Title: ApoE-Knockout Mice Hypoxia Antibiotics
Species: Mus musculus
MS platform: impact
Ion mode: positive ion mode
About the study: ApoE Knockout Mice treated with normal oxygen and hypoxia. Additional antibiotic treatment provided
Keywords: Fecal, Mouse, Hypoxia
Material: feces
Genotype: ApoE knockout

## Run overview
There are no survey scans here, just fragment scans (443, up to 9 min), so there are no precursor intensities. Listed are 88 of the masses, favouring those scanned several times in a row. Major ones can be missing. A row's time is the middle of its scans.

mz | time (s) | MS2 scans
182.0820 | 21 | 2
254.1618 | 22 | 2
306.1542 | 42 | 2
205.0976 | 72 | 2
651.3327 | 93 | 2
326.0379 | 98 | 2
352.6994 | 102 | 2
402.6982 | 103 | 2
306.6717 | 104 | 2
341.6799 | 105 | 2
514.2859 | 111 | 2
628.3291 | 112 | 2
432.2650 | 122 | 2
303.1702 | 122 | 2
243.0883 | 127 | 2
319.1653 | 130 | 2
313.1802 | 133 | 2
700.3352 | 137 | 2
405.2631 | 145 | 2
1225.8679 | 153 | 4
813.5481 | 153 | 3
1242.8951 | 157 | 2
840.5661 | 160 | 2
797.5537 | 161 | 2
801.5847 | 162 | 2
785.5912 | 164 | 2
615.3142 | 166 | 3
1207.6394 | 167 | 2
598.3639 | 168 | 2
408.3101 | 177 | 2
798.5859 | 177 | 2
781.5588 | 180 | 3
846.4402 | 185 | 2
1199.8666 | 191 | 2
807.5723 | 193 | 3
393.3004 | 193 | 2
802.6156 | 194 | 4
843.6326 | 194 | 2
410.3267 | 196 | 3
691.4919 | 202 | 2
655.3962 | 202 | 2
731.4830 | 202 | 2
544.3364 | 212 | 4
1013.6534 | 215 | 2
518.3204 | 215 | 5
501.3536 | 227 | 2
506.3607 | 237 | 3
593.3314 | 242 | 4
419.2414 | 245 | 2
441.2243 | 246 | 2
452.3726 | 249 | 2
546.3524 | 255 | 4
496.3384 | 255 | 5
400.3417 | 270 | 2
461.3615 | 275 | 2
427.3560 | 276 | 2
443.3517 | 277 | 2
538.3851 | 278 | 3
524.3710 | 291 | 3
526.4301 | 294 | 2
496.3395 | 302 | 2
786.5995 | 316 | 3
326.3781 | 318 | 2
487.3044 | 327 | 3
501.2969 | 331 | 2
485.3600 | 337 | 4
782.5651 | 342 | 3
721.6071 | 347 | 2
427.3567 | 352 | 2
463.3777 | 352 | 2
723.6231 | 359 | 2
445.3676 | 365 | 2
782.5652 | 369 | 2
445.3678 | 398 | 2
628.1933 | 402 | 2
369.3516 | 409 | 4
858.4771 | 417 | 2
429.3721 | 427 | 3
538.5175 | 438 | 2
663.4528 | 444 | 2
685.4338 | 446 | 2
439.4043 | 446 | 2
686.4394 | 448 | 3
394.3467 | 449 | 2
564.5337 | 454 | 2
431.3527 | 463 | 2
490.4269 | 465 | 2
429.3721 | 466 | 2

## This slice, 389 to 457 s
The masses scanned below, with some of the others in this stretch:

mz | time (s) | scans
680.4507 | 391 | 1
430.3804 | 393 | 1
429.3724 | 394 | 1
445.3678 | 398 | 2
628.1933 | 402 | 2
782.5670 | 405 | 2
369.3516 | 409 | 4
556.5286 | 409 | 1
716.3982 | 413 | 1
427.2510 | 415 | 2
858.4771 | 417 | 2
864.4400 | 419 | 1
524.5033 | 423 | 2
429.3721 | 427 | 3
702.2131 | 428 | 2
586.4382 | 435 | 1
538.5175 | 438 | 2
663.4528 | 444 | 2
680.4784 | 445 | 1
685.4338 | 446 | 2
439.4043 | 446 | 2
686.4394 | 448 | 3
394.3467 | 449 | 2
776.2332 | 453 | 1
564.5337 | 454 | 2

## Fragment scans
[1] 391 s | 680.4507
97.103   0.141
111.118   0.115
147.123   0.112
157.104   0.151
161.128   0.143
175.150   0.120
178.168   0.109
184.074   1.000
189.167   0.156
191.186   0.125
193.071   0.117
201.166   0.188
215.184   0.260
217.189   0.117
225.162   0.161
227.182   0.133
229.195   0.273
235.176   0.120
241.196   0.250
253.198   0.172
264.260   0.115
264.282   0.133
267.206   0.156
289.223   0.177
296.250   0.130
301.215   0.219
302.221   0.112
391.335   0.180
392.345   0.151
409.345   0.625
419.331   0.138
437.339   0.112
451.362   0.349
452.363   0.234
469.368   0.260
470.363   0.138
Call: Small ions: 111.118 C8H15+.

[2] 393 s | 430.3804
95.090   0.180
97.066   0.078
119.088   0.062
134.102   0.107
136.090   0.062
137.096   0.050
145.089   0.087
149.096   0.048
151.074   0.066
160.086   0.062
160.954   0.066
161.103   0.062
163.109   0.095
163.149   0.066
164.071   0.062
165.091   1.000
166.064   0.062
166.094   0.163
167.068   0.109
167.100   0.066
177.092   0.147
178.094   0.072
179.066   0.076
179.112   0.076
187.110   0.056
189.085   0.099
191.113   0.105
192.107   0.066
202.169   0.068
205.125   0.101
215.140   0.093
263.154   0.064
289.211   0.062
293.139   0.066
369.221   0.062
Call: Small ions: 163.149 C12H19+, 97.066 C6H9O+.

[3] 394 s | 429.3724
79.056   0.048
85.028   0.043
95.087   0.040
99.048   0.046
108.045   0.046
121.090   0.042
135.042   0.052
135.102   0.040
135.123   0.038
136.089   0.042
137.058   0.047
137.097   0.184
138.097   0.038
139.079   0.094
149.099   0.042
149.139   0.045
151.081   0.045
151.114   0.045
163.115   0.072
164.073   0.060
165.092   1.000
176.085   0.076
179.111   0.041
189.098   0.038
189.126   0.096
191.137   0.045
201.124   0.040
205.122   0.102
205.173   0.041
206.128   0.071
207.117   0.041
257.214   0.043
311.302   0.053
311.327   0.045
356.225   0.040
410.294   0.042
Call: The ion is C29H49O2+.
Peaks: m/z 85.028 C4H5O2+ | m/z 137.097 C9H13O+ | m/z 165.092 C10H13O2+ | m/z 189.126 C13H17O+ | m/z 205.122 C13H17O2+

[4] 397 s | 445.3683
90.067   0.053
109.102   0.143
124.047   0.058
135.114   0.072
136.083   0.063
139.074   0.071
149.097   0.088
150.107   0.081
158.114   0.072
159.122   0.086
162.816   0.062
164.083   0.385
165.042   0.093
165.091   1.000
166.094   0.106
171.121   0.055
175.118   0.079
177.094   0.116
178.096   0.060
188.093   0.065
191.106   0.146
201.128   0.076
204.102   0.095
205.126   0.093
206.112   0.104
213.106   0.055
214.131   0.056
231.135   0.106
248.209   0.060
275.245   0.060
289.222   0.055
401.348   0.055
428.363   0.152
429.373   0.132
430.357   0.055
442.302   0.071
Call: The ion is C29H49O3+. Likely class: Prenol lipids.
Peaks: m/z 109.102 C8H13+ | m/z 139.074 C8H11O2+ | m/z 149.097 C10H13O+ | m/z 165.091 C10H13O2+ | m/z 191.106 C12H15O2+ | m/z 201.128 C14H17O+

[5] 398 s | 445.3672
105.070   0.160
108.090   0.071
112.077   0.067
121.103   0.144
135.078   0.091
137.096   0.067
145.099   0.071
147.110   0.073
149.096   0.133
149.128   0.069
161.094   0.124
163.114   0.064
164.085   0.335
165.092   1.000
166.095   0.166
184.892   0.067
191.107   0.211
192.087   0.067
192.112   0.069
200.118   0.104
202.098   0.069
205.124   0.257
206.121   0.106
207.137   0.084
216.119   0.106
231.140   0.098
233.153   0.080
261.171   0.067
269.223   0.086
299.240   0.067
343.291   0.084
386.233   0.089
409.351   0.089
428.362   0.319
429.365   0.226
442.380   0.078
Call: The ion is C29H49O3+. Likely class: Prenol lipids.
Peaks: m/z 105.070 C8H9+ | m/z 137.096 C9H13O+ | m/z 149.096 C10H13O+ | m/z 165.092 C10H13O2+ | m/z 191.107 C12H15O2+ | m/z 205.124 C13H17O2+ | m/z 207.137 C13H19O2+ | m/z 231.140 C15H19O2+ | m/z 233.153 C15H21O2+ | m/z 299.240 C21H31O+ | m/z 409.351 C29H45O+

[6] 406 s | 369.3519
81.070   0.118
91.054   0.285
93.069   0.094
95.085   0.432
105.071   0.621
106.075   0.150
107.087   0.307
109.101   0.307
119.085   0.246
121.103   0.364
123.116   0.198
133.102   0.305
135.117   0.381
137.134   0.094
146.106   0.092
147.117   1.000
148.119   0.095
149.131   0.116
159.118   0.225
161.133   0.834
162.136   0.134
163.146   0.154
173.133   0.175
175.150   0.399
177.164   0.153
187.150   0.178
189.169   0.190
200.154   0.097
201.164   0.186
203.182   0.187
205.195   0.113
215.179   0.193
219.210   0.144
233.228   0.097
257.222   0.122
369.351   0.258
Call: The ion is C27H45+. Likely class: Steroids and steroid derivatives.
Peaks: m/z 81.070 C6H9+ | m/z 91.054 C7H7+ | m/z 93.069 C7H9+ | m/z 95.085 C7H11+ | m/z 105.071 C8H9+ | m/z 107.087 C8H11+ | m/z 109.101 C8H13+ | m/z 119.085 C9H11+ | m/z 121.103 C9H13+ | m/z 123.116 C9H15+ | m/z 133.102 C10H13+ | m/z 135.117 C10H15+ | m/z 137.134 C10H17+ | m/z 147.117 C11H15+ | m/z 159.118 C12H15+ | m/z 161.133 C12H17+ | m/z 173.133 C13H17+ | m/z 175.150 C13H19+ | m/z 177.164 C13H21+ | m/z 187.150 C14H19+ | m/z 201.164 C15H21+ | m/z 205.195 C15H25+ | m/z 215.179 C16H23+ | m/z 219.210 C16H27+ | m/z 233.228 C17H29+ | m/z 369.351 C27H45+ (precursor)

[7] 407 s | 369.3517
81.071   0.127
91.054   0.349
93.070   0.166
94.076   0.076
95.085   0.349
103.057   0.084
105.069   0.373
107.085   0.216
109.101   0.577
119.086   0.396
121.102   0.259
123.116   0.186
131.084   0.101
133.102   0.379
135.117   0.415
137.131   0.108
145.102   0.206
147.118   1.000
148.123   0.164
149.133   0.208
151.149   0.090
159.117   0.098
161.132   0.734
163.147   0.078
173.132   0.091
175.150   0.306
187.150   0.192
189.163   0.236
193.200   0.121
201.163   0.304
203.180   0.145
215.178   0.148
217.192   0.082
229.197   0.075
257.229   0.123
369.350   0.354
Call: The ion is C27H45+.
Peaks: m/z 81.071 C6H9+ | m/z 91.054 C7H7+ | m/z 93.070 C7H9+ | m/z 95.085 C7H11+ | m/z 105.069 C8H9+ | m/z 107.085 C8H11+ | m/z 109.101 C8H13+ | m/z 119.086 C9H11+ | m/z 121.102 C9H13+ | m/z 123.116 C9H15+ | m/z 133.102 C10H13+ | m/z 135.117 C10H15+ | m/z 145.102 C11H13+ | m/z 147.118 C11H15+ | m/z 149.133 C11H17+ | m/z 151.149 C11H19+ | m/z 159.117 C12H15+ | m/z 161.132 C12H17+ | m/z 163.147 C12H19+ | m/z 173.132 C13H17+ | m/z 175.150 C13H19+ | m/z 187.150 C14H19+ | m/z 189.163 C14H21+ | m/z 201.163 C15H21+ | m/z 203.180 C15H23+ | m/z 215.178 C16H23+ | m/z 229.197 C17H25+ | m/z 257.229 C19H29+ | m/z 369.350 C27H45+ (precursor)

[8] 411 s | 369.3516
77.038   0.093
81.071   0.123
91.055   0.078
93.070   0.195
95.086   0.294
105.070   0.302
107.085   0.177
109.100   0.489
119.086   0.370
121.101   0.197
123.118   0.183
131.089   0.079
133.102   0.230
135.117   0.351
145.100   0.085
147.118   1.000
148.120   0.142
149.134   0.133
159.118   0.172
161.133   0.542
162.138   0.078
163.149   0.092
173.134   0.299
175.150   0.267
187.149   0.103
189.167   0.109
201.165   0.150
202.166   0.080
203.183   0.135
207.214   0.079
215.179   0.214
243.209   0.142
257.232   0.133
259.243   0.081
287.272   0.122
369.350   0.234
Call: The ion is C27H45+. Likely class: Steroids and steroid derivatives.
Peaks: m/z 77.038 C6H5+ | m/z 81.071 C6H9+ | m/z 91.055 C7H7+ | m/z 93.070 C7H9+ | m/z 95.086 C7H11+ | m/z 105.070 C8H9+ | m/z 107.085 C8H11+ | m/z 109.100 C8H13+ | m/z 119.086 C9H11+ | m/z 121.101 C9H13+ | m/z 123.118 C9H15+ | m/z 133.102 C10H13+ | m/z 135.117 C10H15+ | m/z 145.100 C11H13+ | m/z 147.118 C11H15+ | m/z 149.134 C11H17+ | m/z 159.118 C12H15+ | m/z 161.133 C12H17+ | m/z 163.149 C12H19+ | m/z 173.134 C13H17+ | m/z 187.149 C14H19+ | m/z 201.165 C15H21+ | m/z 215.179 C16H23+ | m/z 259.243 C19H31+ | m/z 287.272 C21H35+ | m/z 369.350 C27H45+ (precursor)

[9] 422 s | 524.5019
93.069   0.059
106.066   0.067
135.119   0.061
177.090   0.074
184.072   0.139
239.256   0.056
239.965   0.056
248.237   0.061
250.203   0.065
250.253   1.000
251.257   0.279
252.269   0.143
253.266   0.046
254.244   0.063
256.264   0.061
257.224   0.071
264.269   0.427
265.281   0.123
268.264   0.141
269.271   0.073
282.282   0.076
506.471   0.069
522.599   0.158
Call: Cer 33:1;O2, C33H65NO3, [M+H]+; ceramide by its class-specific fragments.
Peaks: m/z 93.069 C7H9+ | m/z 106.066 C7H8N+ | m/z 248.237 C17H30N+ | m/z 250.253 C17H32N+ | m/z 252.269 C17H34N+ | m/z 256.264 C16H34NO+ | m/z 264.269 C18H34N+ | m/z 268.264 C17H34NO+

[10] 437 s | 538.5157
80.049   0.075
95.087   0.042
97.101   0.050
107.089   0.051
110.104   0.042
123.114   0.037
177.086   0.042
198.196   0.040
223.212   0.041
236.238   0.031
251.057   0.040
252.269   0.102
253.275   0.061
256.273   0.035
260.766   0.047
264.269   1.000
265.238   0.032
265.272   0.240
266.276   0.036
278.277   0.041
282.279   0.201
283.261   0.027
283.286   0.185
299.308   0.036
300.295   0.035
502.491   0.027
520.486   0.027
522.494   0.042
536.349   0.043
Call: Fragments are those of a ceramide. Mass fits Cer 18:1;O2/16:0, C34H67NO3, as [M+H]+. Double-bond positions are not determined.
Peaks: m/z 80.049 C5H6N+ | m/z 95.087 C7H11+ | m/z 97.101 C7H13+ | m/z 252.269 C17H34N+ | m/z 264.269 C18H34N+ | m/z 282.279 C18H36NO+

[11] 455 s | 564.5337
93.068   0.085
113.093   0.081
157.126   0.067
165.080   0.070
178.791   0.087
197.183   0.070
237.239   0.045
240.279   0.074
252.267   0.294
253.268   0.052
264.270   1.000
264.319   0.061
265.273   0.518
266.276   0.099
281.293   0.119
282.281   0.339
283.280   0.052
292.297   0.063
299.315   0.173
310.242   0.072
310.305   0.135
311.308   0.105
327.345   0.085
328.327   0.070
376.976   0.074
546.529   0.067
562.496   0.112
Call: The fragments point to ceramide: Cer 18:1;O2/18:1, C36H69NO3, [M+H]+.
Peaks: m/z 264.270 C18H34N+ | m/z 282.281 C18H36NO+ | m/z 546.529 C36H68NO2+

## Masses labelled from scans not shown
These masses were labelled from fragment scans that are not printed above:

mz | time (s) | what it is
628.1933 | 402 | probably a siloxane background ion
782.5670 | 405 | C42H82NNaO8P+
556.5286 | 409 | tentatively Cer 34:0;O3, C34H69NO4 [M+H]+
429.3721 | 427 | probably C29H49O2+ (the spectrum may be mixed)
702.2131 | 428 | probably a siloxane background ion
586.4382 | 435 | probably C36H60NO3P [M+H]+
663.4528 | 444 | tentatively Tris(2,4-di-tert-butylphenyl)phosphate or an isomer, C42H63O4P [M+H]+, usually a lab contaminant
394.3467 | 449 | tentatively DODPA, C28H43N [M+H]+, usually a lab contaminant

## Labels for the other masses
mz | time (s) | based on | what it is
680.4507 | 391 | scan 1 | unlabelled
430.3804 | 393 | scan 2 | unlabelled
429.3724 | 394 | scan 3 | C29H49O2+
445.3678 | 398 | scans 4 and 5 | C29H49O3+
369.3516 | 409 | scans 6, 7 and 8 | C27H45+
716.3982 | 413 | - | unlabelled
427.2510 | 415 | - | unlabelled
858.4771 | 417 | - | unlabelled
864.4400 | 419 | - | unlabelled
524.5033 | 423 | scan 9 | Cer 33:1;O2, C33H65NO3 [M+H]+
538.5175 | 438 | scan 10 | Cer 18:1;O2/16:0, C34H67NO3 [M+H]+
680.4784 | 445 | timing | probably [M+NH4]+ of the molecule that gives 663.4528 (tentatively Tris(2,4-di-tert-butylphenyl)phosphate or an isomer), usually a lab contaminant
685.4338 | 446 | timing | probably [M+Na]+ of the molecule that gives 663.4528 (tentatively Tris(2,4-di-tert-butylphenyl)phosphate or an isomer), usually a lab contaminant
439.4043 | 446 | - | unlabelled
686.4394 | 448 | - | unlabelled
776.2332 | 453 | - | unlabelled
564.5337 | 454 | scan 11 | Cer 18:1;O2/18:1, C36H69NO3 [M+H]+

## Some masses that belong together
- At 444 s, 3 masses probably come from one molecule, tentatively Tris(2,4-di-tert-butylphenyl)phosphate or an isomer (C42H63O4P), usually a lab contaminant: 663.4528 [M+H]+, 685.4338 [M+Na]+ and 680.4784 [M+NH4]+.